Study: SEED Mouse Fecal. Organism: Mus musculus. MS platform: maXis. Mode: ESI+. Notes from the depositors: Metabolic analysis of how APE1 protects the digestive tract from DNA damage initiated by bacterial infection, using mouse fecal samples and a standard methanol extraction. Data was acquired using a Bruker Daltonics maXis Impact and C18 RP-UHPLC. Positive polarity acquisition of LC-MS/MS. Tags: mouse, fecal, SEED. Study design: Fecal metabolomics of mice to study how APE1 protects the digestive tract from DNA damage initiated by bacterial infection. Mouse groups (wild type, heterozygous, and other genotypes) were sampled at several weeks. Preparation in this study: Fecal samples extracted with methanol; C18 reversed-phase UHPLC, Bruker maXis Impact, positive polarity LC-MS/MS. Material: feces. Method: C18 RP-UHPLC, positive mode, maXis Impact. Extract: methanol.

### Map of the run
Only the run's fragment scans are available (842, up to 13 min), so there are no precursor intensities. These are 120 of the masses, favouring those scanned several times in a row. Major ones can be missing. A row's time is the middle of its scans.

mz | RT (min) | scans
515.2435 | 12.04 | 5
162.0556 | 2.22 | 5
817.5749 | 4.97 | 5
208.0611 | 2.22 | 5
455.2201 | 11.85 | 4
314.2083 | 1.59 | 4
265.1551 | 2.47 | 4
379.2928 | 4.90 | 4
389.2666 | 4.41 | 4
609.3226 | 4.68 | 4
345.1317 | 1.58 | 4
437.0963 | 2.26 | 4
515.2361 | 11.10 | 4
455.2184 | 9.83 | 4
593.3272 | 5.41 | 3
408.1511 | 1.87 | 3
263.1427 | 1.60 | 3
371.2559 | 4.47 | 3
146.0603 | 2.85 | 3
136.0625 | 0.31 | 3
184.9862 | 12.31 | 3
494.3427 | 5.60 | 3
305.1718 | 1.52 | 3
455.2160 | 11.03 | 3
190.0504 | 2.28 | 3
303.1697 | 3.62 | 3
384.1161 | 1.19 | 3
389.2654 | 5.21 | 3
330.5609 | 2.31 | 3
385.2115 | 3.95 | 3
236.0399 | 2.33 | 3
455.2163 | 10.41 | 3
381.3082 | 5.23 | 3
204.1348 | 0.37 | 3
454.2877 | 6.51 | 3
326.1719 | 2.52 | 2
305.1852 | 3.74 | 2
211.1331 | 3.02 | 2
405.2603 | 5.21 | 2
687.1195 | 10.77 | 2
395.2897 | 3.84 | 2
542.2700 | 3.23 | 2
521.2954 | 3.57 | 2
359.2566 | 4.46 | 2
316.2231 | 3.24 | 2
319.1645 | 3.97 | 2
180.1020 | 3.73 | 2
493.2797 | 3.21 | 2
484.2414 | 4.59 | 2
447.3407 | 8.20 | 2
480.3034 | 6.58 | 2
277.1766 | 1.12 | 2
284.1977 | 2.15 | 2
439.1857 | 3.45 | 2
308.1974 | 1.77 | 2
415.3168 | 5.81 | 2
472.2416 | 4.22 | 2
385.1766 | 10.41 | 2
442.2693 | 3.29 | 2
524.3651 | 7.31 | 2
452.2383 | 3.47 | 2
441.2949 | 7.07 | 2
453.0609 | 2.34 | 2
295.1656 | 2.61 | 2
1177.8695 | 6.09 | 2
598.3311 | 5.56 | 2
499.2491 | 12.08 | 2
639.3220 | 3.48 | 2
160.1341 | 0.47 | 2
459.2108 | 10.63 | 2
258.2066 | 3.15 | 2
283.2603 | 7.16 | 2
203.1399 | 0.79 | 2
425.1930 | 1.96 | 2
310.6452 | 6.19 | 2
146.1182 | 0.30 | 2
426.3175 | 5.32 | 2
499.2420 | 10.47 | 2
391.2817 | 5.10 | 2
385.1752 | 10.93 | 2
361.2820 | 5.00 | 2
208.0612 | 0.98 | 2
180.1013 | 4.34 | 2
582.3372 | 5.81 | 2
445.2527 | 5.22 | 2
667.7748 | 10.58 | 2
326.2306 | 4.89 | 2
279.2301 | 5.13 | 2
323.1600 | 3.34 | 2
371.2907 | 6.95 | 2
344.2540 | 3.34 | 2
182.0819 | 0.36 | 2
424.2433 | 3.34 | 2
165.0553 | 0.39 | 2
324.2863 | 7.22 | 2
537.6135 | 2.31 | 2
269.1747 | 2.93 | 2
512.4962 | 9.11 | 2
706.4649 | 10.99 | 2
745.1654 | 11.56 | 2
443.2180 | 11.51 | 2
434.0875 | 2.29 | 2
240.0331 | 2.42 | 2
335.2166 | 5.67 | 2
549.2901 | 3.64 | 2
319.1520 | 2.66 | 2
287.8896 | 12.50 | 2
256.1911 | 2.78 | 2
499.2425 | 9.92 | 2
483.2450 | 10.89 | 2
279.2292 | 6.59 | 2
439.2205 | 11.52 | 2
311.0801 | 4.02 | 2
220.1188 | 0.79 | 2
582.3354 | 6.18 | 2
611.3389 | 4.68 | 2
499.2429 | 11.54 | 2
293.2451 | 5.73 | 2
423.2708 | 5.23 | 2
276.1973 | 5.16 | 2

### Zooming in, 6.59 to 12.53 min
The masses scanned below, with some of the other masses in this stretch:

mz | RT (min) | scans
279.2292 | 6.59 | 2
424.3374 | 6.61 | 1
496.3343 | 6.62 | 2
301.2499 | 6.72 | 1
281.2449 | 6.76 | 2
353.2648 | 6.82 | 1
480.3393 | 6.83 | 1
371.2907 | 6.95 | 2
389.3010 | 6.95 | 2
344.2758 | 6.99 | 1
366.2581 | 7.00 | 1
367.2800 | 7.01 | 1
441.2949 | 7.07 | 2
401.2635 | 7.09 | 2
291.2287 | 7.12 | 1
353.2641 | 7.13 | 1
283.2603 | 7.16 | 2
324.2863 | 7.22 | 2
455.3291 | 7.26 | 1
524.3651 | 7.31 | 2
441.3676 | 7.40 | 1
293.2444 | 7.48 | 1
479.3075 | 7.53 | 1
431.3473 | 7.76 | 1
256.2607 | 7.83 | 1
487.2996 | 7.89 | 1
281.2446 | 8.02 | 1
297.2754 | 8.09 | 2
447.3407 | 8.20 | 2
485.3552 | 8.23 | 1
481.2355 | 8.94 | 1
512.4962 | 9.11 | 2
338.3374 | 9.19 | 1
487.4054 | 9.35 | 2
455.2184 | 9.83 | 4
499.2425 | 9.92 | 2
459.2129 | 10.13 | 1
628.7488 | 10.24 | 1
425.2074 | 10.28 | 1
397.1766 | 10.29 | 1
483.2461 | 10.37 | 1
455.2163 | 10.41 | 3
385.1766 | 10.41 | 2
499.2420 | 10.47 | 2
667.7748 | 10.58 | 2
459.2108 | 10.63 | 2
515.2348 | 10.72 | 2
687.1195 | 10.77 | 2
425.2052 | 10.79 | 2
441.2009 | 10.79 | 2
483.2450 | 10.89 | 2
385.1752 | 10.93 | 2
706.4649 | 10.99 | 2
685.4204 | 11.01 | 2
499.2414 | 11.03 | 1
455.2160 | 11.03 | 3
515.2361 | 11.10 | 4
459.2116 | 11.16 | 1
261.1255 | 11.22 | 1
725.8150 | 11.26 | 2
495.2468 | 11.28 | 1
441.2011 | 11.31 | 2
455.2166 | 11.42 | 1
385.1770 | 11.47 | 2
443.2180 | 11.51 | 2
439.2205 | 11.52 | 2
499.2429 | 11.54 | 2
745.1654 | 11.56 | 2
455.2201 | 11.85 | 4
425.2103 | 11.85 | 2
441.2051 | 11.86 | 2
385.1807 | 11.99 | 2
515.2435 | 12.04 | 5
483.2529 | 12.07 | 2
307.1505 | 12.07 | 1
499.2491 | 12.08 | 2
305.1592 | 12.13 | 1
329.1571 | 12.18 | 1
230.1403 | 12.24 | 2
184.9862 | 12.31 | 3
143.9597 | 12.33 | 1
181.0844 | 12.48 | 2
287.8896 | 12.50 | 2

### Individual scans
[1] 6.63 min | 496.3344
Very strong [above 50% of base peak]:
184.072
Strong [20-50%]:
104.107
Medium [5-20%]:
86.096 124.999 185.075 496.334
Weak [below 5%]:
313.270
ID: Fragments are those of a lysophosphatidylcholine. Mass fits LPC 16:0, C24H50NO7P, as [M+H]+.
Fragment ions: m/z 86.096 C5H12N+; m/z 104.107 C5H14NO+; m/z 124.999 C2H6O4P+; m/z 184.072 C5H15NO4P+; m/z 313.270 C19H37O3+; m/z 496.334 C24H51NO7P+ precursor

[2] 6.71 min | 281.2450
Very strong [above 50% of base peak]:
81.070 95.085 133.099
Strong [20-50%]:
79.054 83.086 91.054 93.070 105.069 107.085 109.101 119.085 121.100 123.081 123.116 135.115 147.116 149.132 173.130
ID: Composition C18H33O2+; not identified further. (p = 1.00). Class: Fatty Acyls.
Fragment ions: m/z 79.054 C6H7+; m/z 81.070 C6H9+; m/z 83.086 C6H11+; m/z 91.054 C7H7+; m/z 93.070 C7H9+; m/z 95.085 C7H11+; m/z 105.069 C8H9+; m/z 107.085 C8H11+; m/z 109.101 C8H13+; m/z 119.085 C9H11+; m/z 121.100 C9H13+; m/z 123.081 C8H11O+; m/z 123.116 C9H15+; m/z 133.099 C10H13+; m/z 135.115 C10H15+; m/z 147.116 C11H15+; m/z 149.132 C11H17+

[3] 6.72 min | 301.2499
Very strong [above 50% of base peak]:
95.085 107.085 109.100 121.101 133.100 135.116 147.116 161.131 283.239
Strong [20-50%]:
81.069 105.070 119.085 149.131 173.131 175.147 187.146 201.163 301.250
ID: Composition C21H33O+; not identified further. (p = 1.00). Class: Steroids and steroid derivatives.
Fragment ions: m/z 81.069 C6H9+; m/z 95.085 C7H11+; m/z 105.070 C8H9+; m/z 107.085 C8H11+; m/z 109.100 C8H13+; m/z 119.085 C9H11+; m/z 121.101 C9H13+; m/z 133.100 C10H13+; m/z 135.116 C10H15+; m/z 147.116 C11H15+; m/z 149.131 C11H17+; m/z 161.131 C12H17+; m/z 173.131 C13H17+; m/z 175.147 C13H19+; m/z 187.146 C14H19+; m/z 201.163 C15H21+; m/z 283.239 C21H31+ (loss of H2O); m/z 301.250 C21H33O+ precursor

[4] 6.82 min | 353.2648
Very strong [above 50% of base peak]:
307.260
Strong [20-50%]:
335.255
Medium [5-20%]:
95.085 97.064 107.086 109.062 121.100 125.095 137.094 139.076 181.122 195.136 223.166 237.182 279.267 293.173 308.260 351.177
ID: C21H37O4+; most likely C21H36O4 as [M+H]+. No structure assigned. (p = 0.93).
Fragment ions: m/z 95.085 C7H11+; m/z 97.064 C6H9O+; m/z 107.086 C8H11+; m/z 121.100 C9H13+; m/z 125.095 C8H13O+; m/z 137.094 C9H13O+; m/z 139.076 C8H11O2+; m/z 181.122 C11H17O2+; m/z 195.136 C12H19O2+; m/z 223.166 C14H23O2+; m/z 237.182 C15H25O2+; m/z 279.267 C19H35O+ (loss of C2H2O3); m/z 307.260 C20H35O2+ (loss of CH2O2); m/z 335.255 C21H35O3+ (loss of H2O)

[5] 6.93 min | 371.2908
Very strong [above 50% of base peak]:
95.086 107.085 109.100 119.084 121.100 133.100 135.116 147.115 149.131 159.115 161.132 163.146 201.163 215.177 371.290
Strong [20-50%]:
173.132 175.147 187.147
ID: Composition C25H39O2+; not identified further. (p = 1.00). Class: Steroids and steroid derivatives.
Fragment ions: m/z 95.086 C7H11+; m/z 107.085 C8H11+; m/z 109.100 C8H13+; m/z 119.084 C9H11+; m/z 121.100 C9H13+; m/z 133.100 C10H13+; m/z 135.116 C10H15+; m/z 147.115 C11H15+; m/z 149.131 C11H17+; m/z 159.115 C12H15+; m/z 161.132 C12H17+; m/z 163.146 C12H19+; m/z 173.132 C13H17+; m/z 175.147 C13H19+; m/z 187.147 C14H19+; m/z 201.163 C15H21+; m/z 215.177 C16H23+; m/z 371.290 C25H39O2+ precursor

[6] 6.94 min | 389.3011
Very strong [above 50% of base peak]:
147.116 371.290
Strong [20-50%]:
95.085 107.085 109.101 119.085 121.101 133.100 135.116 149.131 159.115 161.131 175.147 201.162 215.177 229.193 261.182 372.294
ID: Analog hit: Hyodeoxycholic acid | CC(CCC(=O)O)C1CCC2C3CC(O)C4CC(O)CCC4(C)C3CCC12C | [M+H-H2O]+ | delta +14.0157 | +CH2. That gives C25H41O3+. Reads as one more CH2 (methylated form or homolog). The scaffold is a hypothesis.
Fragment ions: m/z 95.085 C7H11+; m/z 107.085 C8H11+; m/z 109.101 C8H13+; m/z 119.085 C9H11+; m/z 121.101 C9H13+; m/z 133.100 C10H13+; m/z 135.116 C10H15+; m/z 147.116 C11H15+; m/z 149.131 C11H17+; m/z 159.115 C12H15+; m/z 161.131 C12H17+; m/z 175.147 C13H19+; m/z 201.162 C15H21+; m/z 215.177 C16H23+; m/z 229.193 C17H25+; m/z 261.182 C17H25O2+; m/z 371.290 C25H39O2+ (loss of H2O)

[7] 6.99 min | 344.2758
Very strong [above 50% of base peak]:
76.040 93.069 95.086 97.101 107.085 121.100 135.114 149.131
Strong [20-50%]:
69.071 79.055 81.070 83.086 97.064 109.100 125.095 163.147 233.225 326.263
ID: Composition C19H38NO4+; not identified further. (p = 1.00). Class: Carboxylic acids and derivatives.
Fragment ions: m/z 69.071 C5H9+; m/z 76.040 C2H6NO2+; m/z 79.055 C6H7+; m/z 81.070 C6H9+; m/z 83.086 C6H11+; m/z 93.069 C7H9+; m/z 95.086 C7H11+; m/z 97.064 C6H9O+; m/z 97.101 C7H13+; m/z 107.085 C8H11+; m/z 109.100 C8H13+; m/z 121.100 C9H13+; m/z 125.095 C8H13O+; m/z 149.131 C11H17+; m/z 163.147 C12H19+; m/z 233.225 C17H29+

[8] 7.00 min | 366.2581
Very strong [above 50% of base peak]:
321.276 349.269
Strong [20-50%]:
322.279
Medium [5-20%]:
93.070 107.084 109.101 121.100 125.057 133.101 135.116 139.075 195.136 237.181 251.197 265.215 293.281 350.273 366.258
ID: Composition C19H37NNaO4+; not identified further. Another ion of the same compound would help confirm this. Much of the strong signal is not assigned to this ion.

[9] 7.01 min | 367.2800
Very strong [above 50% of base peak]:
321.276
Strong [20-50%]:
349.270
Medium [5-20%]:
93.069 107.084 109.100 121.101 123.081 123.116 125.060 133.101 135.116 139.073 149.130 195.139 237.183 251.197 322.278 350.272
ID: C22H39O4+; most likely C22H38O4 as [M+H]+. No structure assigned. (p = 0.93).
Fragment ions: m/z 93.069 C7H9+; m/z 107.084 C8H11+; m/z 109.100 C8H13+; m/z 121.101 C9H13+; m/z 123.081 C8H11O+; m/z 123.116 C9H15+; m/z 125.060 C7H9O2+; m/z 133.101 C10H13+; m/z 135.116 C10H15+; m/z 139.073 C8H11O2+; m/z 195.139 C12H19O2+; m/z 237.183 C15H25O2+; m/z 251.197 C16H27O2+; m/z 321.276 C21H37O2+ (loss of CH2O2); m/z 349.270 C22H37O3+ (loss of H2O)

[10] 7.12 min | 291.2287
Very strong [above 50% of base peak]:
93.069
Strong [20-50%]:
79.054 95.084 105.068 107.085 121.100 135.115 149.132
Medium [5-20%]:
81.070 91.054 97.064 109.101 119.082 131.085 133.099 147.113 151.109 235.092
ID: Composition C19H31O2+; not identified further. (p = 1.00). Class: Fatty Acyls.
Fragment ions: m/z 79.054 C6H7+; m/z 81.070 C6H9+; m/z 91.054 C7H7+; m/z 93.069 C7H9+; m/z 95.084 C7H11+; m/z 97.064 C6H9O+; m/z 105.068 C8H9+; m/z 107.085 C8H11+; m/z 109.101 C8H13+; m/z 121.100 C9H13+; m/z 131.085 C10H11+; m/z 135.115 C10H15+; m/z 149.132 C11H17+

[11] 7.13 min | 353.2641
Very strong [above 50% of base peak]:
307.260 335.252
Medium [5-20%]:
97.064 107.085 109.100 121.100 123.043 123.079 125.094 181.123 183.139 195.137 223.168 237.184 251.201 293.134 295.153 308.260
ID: C21H37O4+; most likely C21H36O4 as [M+H]+. No structure assigned. (p = 0.94).
Fragment ions: m/z 97.064 C6H9O+; m/z 107.085 C8H11+; m/z 109.100 C8H13+; m/z 121.100 C9H13+; m/z 123.043 C7H7O2+; m/z 123.079 C8H11O+; m/z 125.094 C8H13O+; m/z 181.123 C11H17O2+; m/z 183.139 C11H19O2+; m/z 195.137 C12H19O2+; m/z 223.168 C14H23O2+; m/z 237.184 C15H25O2+; m/z 251.201 C16H27O2+; m/z 307.260 C20H35O2+ (loss of CH2O2)

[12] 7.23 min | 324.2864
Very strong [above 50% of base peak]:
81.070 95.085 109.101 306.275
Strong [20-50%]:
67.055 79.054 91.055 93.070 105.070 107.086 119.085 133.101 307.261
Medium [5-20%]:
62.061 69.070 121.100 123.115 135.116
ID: Composition C20H38NO2+; not identified further. (p = 1.00).
Fragment ions: m/z 62.061 C2H8NO+; m/z 67.055 C5H7+; m/z 69.070 C5H9+; m/z 79.054 C6H7+; m/z 81.070 C6H9+; m/z 91.055 C7H7+; m/z 93.070 C7H9+; m/z 95.085 C7H11+; m/z 105.070 C8H9+; m/z 107.086 C8H11+; m/z 109.101 C8H13+; m/z 119.085 C9H11+; m/z 121.100 C9H13+; m/z 123.115 C9H15+; m/z 133.101 C10H13+; m/z 135.116 C10H15+; m/z 306.275 C20H36NO+ (loss of H2O); m/z 307.261 C20H35O2+ (loss of NH3)

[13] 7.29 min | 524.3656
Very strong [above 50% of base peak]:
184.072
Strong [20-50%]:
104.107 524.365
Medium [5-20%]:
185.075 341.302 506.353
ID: Lipid: LPC 18:0 (C26H54NO7P, [M+H]+).
Fragment ions: m/z 104.107 C5H14NO+; m/z 184.072 C5H15NO4P+; m/z 341.302 C21H41O3+; m/z 506.353 C26H53NO6P+ (loss of H2O); m/z 524.365 C26H55NO7P+ precursor

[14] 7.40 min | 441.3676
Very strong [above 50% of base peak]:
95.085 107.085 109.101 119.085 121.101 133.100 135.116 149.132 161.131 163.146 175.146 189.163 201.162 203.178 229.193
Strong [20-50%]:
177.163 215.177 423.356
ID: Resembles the [M+H]+ spectrum of 3-Hydroxy-11-ursen-28,13-olide (CC1CCC23CCC4(C)C5(C)CCC6C(C)(C)C(O)CCC6(C)C5C=CC4(OC2=O)C3C1C, m/z 455.3520); the precursor differs by +H2 -O. So [M+H]+ of C30H48O2. Probably a carbonyl reduced to CH2; the site is not known. The link is tentative.
Fragment ions: m/z 95.085 C7H11+; m/z 107.085 C8H11+; m/z 109.101 C8H13+; m/z 119.085 C9H11+; m/z 121.101 C9H13+; m/z 133.100 C10H13+; m/z 135.116 C10H15+; m/z 149.132 C11H17+; m/z 161.131 C12H17+; m/z 163.146 C12H19+; m/z 175.146 C13H19+; m/z 177.163 C13H21+; m/z 189.163 C14H21+; m/z 201.162 C15H21+; m/z 203.178 C15H23+; m/z 215.177 C16H23+; m/z 229.193 C17H25+; m/z 423.356 C30H47O+ (loss of H2O)

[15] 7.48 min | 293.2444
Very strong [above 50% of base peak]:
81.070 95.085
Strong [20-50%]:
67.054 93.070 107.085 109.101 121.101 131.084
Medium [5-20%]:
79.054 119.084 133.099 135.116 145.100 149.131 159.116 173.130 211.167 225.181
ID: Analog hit: FA 20:3 | [M+H]+ | delta -14.0157 | -CH2. Likely C19H32O2, observed as [M+H]+. Most simply one CH2 fewer (demethylated form or lower homolog), position undetermined. The formula is firmer than the structure.
Fragment ions: m/z 67.054 C5H7+; m/z 79.054 C6H7+; m/z 81.070 C6H9+; m/z 93.070 C7H9+; m/z 95.085 C7H11+; m/z 107.085 C8H11+; m/z 109.101 C8H13+; m/z 119.084 C9H11+; m/z 121.101 C9H13+; m/z 131.084 C10H11+; m/z 133.099 C10H13+; m/z 135.116 C10H15+; m/z 145.100 C11H13+; m/z 149.131 C11H17+; m/z 159.116 C12H15+

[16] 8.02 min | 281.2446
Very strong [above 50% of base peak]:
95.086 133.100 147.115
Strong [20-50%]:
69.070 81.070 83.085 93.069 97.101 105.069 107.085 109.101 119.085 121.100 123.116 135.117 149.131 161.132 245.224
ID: Level 3: related to FA 18:2 ethyl ester, with -C2H4 (-28.0313 Da). That gives C18H32O2 ([M+H]+). Likely change: C2H4 fewer (chain two carbons shorter). The link is tentative.
Fragment ions: m/z 69.070 C5H9+; m/z 81.070 C6H9+; m/z 83.085 C6H11+; m/z 93.069 C7H9+; m/z 95.086 C7H11+; m/z 97.101 C7H13+; m/z 105.069 C8H9+; m/z 107.085 C8H11+; m/z 109.101 C8H13+; m/z 119.085 C9H11+; m/z 121.100 C9H13+; m/z 123.116 C9H15+; m/z 133.100 C10H13+; m/z 135.117 C10H15+; m/z 147.115 C11H15+; m/z 149.131 C11H17+; m/z 245.224 C18H29+ (loss of 2 H2O)

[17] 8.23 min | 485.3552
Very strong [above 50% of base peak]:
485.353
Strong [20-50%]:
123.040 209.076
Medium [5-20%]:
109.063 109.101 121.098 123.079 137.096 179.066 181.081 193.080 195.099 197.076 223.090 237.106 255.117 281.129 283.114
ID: C29H50NaO4+; most likely C29H50O4 as [M+Na]+. No structure assigned. (p = 0.90). Class: Prenol lipids. Another ion of the same compound would help confirm this.
Fragment ions: m/z 109.101 C8H13+; m/z 123.040 C5H8NaO2+; m/z 137.096 C9H13O+; m/z 179.066 C8H12NaO3+; m/z 181.081 C8H14NaO3+; m/z 195.099 C9H16NaO3+; m/z 197.076 C8H14NaO4+; m/z 209.076 C9H14NaO4+

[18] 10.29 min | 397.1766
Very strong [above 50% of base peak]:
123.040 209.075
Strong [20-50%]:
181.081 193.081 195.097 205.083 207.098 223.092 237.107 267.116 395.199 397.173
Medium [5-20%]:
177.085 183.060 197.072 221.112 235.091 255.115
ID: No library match. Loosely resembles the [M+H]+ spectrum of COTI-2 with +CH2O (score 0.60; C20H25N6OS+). Candidate ion formulas, none certain: C19H29N2O5S+ 0.11.

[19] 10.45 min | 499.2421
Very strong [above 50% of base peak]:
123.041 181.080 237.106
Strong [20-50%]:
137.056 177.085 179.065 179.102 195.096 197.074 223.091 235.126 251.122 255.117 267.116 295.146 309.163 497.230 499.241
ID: Ion formula probably C23H40NaO10+. This scan alone may not settle the call.

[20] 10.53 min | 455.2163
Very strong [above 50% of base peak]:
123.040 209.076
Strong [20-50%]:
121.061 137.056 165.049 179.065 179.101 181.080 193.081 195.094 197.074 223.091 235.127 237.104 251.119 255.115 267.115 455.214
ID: Ion formula probably C21H36NaO9+. This scan alone may not settle the call. Much of the strong signal is not assigned to this ion.

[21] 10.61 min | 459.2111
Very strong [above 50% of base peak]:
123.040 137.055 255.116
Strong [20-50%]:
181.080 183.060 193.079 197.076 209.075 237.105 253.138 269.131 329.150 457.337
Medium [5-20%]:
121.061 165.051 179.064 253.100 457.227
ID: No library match. Formula: undetermined.

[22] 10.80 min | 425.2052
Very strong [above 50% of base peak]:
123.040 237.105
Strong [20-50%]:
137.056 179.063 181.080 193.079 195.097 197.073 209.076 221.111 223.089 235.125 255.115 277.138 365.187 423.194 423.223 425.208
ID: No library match. Formula: undetermined. Neutral losses: C2H4O2 to 365.187.

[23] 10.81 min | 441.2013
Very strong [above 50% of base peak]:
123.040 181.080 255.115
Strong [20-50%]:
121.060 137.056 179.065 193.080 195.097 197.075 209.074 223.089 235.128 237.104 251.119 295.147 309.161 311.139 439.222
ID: Ion formula probably C20H34NaO9+. This scan alone may not settle the call. Much of the strong signal is not assigned to this ion.

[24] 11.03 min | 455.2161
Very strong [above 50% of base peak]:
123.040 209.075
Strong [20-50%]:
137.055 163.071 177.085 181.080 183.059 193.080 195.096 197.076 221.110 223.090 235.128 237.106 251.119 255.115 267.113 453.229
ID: Ion formula probably C21H36NaO9+. This scan alone may not settle the call. Much of the strong signal is not assigned to this ion.

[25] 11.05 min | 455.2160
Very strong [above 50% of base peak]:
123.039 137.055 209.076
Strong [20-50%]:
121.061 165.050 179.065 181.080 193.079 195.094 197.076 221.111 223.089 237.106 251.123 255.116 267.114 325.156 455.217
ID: Ion formula probably C21H36NaO9+. This scan alone may not settle the call. Much of the strong signal is not assigned to this ion.

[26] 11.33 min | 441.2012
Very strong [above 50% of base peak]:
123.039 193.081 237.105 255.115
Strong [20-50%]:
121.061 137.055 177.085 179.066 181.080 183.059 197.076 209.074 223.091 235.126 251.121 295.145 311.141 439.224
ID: Ion formula probably C20H34NaO9+. This scan alone may not settle the call. Much of the strong signal is not assigned to this ion.

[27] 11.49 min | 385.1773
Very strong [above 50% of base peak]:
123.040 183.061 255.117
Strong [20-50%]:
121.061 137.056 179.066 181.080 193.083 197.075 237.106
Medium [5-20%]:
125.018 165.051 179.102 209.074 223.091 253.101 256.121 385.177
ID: Ion formula probably C17H30NaO8+. (p = 0.60).
Fragment ions: m/z 121.061 C6H10NaO+; m/z 123.040 C5H8NaO2+; m/z 137.056 C6H10NaO2+; m/z 165.051 C7H10NaO3+; m/z 179.066 C8H12NaO3+; m/z 179.102 C9H16NaO2+; m/z 183.061 C7H12NaO4+; m/z 193.083 C9H14NaO3+; m/z 223.091 C10H16NaO4+; m/z 253.101 C11H18NaO5+; m/z 255.117 C11H20NaO5+

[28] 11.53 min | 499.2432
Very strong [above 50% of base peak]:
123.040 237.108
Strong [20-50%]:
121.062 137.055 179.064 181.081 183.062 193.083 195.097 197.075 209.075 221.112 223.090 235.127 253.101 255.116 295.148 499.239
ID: Ion formula probably C23H40NaO10+. This scan alone may not settle the call. (p = 0.64).
Fragment ions: m/z 121.062 C6H10NaO+; m/z 123.040 C5H8NaO2+; m/z 137.055 C6H10NaO2+; m/z 181.081 C8H14NaO3+; m/z 183.062 C7H12NaO4+; m/z 193.083 C9H14NaO3+; m/z 195.097 C9H16NaO3+; m/z 209.075 C9H14NaO4+; m/z 221.112 C11H18NaO3+; m/z 235.127 C12H20NaO3+; m/z 237.108 C11H18NaO4+; m/z 295.148 C14H24NaO5+

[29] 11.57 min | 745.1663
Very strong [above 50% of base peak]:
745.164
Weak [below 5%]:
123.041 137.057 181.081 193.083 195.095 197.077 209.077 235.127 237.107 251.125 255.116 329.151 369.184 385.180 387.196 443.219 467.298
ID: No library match. Candidate ion formulas, none certain: C33H33N2O18+ 0.11.

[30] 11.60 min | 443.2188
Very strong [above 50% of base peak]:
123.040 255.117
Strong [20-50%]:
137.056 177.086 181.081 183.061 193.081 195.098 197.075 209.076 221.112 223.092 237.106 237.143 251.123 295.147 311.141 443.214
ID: Ion formula probably C20H36NaO9+. This scan alone may not settle the call. (p = 0.63).
Fragment ions: m/z 123.040 C5H8NaO2+; m/z 137.056 C6H10NaO2+; m/z 177.086 C9H14NaO2+; m/z 181.081 C8H14NaO3+; m/z 183.061 C7H12NaO4+; m/z 193.081 C9H14NaO3+; m/z 195.098 C9H16NaO3+; m/z 209.076 C9H14NaO4+; m/z 221.112 C11H18NaO3+; m/z 223.092 C10H16NaO4+; m/z 237.106 C11H18NaO4+; m/z 237.143 C12H22NaO3+; m/z 251.123 C12H20NaO4+; m/z 255.117 C11H20NaO5+

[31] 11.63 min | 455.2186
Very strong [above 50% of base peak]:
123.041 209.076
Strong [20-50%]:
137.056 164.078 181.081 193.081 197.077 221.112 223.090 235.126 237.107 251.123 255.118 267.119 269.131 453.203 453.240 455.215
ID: C21H36NaO9+; most likely C21H36O9 as [M+Na]+. No structure assigned. This scan alone may not settle the call. (p = 0.74).
Fragment ions: m/z 123.041 C5H8NaO2+; m/z 137.056 C6H10NaO2+; m/z 181.081 C8H14NaO3+; m/z 193.081 C9H14NaO3+; m/z 197.077 C8H14NaO4+; m/z 209.076 C9H14NaO4+; m/z 221.112 C11H18NaO3+; m/z 237.107 C11H18NaO4+; m/z 251.123 C12H20NaO4+; m/z 255.118 C11H20NaO5+

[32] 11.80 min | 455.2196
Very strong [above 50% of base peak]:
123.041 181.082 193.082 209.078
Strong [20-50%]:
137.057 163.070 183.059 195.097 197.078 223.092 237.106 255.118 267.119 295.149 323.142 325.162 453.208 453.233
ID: C21H36NaO9+; most likely C21H36O9 as [M+Na]+. No structure assigned. This scan alone may not settle the call. (p = 0.76).
Fragment ions: m/z 123.041 C5H8NaO2+; m/z 137.057 C6H10NaO2+; m/z 181.082 C8H14NaO3+; m/z 193.082 C9H14NaO3+; m/z 195.097 C9H16NaO3+; m/z 223.092 C10H16NaO4+; m/z 255.118 C11H20NaO5+; m/z 295.149 C14H24NaO5+; m/z 323.142 C15H24NaO6+

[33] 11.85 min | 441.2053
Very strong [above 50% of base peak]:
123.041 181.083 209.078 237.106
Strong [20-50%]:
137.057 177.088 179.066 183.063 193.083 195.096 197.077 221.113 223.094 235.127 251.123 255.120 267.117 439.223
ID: Ion formula probably C20H34NaO9+. This scan alone may not settle the call. (p = 0.56).
Fragment ions: m/z 123.041 C5H8NaO2+; m/z 137.057 C6H10NaO2+; m/z 177.088 C9H14NaO2+; m/z 179.066 C8H12NaO3+; m/z 181.083 C8H14NaO3+; m/z 195.096 C9H16NaO3+; m/z 197.077 C8H14NaO4+; m/z 221.113 C11H18NaO3+; m/z 235.127 C12H20NaO3+; m/z 251.123 C12H20NaO4+; m/z 267.117 C12H20NaO5+

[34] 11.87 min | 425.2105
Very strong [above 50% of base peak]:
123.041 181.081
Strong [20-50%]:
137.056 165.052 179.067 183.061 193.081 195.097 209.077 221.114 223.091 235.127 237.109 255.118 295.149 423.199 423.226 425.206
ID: Ion formula probably C20H34NaO8+. This scan alone may not settle the call. (p = 0.65).
Fragment ions: m/z 123.041 C5H8NaO2+; m/z 137.056 C6H10NaO2+; m/z 179.067 C8H12NaO3+; m/z 181.081 C8H14NaO3+; m/z 183.061 C7H12NaO4+; m/z 193.081 C9H14NaO3+; m/z 195.097 C9H16NaO3+; m/z 209.077 C9H14NaO4+; m/z 223.091 C10H16NaO4+; m/z 235.127 C12H20NaO3+; m/z 255.118 C11H20NaO5+; m/z 295.149 C14H24NaO5+

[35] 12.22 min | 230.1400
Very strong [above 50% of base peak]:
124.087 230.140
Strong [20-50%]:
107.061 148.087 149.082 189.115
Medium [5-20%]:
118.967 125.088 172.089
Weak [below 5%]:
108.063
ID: Composition C12H16N5+; not identified further. (p = 1.00). Class: Diazines.
Fragment ions: m/z 107.061 C6H7N2+; m/z 124.087 C6H10N3+; m/z 148.087 C8H10N3+ (loss of C4H6N2); m/z 149.082 C7H9N4+ (loss of C5H7N); m/z 230.140 C12H16N5+ precursor

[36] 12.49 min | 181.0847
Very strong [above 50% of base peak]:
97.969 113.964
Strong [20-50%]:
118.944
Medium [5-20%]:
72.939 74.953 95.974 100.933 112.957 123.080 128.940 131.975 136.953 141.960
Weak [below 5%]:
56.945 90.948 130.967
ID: Likely inorganic or metal-containing ion. (p = 0.80)

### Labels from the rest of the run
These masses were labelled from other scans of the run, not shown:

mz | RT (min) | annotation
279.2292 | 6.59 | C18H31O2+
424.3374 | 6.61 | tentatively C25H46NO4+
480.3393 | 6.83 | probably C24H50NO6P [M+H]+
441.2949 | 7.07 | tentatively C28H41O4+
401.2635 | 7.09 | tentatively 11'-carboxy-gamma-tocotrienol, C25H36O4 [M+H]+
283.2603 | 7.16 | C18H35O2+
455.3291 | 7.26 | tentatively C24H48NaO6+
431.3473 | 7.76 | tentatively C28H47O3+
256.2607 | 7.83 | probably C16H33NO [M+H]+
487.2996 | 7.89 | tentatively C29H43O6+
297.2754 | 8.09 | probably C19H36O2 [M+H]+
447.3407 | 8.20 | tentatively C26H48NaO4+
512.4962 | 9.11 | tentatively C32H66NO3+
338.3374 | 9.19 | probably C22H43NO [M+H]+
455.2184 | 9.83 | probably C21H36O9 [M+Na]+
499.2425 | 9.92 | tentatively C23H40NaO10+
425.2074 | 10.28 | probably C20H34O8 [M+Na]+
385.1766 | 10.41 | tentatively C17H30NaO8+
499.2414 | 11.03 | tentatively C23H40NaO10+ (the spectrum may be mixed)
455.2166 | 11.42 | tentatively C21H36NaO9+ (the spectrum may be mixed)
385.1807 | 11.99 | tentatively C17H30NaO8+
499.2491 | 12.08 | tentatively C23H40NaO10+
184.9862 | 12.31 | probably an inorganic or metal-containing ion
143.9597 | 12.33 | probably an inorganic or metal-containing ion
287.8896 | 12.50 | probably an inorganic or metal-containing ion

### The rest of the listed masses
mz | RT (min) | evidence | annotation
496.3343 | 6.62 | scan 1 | LPC 16:0, C24H50NO7P [M+H]+
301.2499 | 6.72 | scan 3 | C21H33O+
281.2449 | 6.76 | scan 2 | C18H33O2+
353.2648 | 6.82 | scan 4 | probably C21H36O4 [M+H]+
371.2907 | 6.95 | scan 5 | C25H39O2+
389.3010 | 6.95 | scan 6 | C25H41O3+
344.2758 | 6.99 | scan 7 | C19H38NO4+
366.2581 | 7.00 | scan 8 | probably C19H37NNaO4+ (the spectrum may be mixed)
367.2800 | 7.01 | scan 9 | probably C22H38O4 [M+H]+
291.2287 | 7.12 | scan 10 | C19H31O2+
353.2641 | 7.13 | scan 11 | probably C21H36O4 [M+H]+
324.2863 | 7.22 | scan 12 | C20H38NO2+
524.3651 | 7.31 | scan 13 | LPC 18:0, C26H54NO7P [M+H]+
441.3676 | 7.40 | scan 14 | probably C30H48O2 [M+H]+
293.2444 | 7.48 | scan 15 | probably C19H32O2 [M+H]+
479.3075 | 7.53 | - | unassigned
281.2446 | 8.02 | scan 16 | probably C18H32O2 [M+H]+
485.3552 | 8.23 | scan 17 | probably C29H50O4 [M+Na]+
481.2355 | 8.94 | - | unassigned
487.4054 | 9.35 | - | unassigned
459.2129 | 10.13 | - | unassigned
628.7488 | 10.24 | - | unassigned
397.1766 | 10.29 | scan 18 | unassigned
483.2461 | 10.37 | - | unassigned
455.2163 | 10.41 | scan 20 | tentatively C21H36NaO9+ (the spectrum may be mixed)
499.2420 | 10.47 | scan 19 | tentatively C23H40NaO10+
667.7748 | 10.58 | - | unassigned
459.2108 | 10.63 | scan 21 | unassigned
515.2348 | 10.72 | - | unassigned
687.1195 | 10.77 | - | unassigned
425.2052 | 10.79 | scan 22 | unassigned
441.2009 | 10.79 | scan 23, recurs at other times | tentatively C20H34NaO9+ (the spectrum may be mixed) (perhaps background, or a peak's tail)
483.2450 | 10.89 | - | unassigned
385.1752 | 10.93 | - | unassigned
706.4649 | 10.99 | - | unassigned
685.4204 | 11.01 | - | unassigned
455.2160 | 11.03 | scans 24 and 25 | tentatively C21H36NaO9+ (the spectrum may be mixed)
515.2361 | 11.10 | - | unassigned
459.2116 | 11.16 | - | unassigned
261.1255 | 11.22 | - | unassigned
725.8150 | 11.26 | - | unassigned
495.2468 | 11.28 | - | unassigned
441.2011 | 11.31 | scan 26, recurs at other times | tentatively C20H34NaO9+ (the spectrum may be mixed) (perhaps background, or a peak's tail)
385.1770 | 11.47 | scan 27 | tentatively C17H30NaO8+
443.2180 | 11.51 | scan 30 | tentatively C20H36NaO9+
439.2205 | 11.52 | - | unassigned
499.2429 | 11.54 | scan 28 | tentatively C23H40NaO10+
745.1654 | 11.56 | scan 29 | unassigned
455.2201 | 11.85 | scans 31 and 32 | probably C21H36O9 [M+Na]+
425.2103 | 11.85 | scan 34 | tentatively C20H34NaO8+
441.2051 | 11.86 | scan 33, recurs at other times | tentatively C20H34NaO9+ (perhaps background, or a peak's tail)
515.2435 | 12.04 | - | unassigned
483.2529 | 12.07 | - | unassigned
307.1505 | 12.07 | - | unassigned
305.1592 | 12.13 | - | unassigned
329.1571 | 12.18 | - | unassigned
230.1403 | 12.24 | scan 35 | C12H16N5+
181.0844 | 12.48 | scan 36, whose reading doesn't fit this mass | unassigned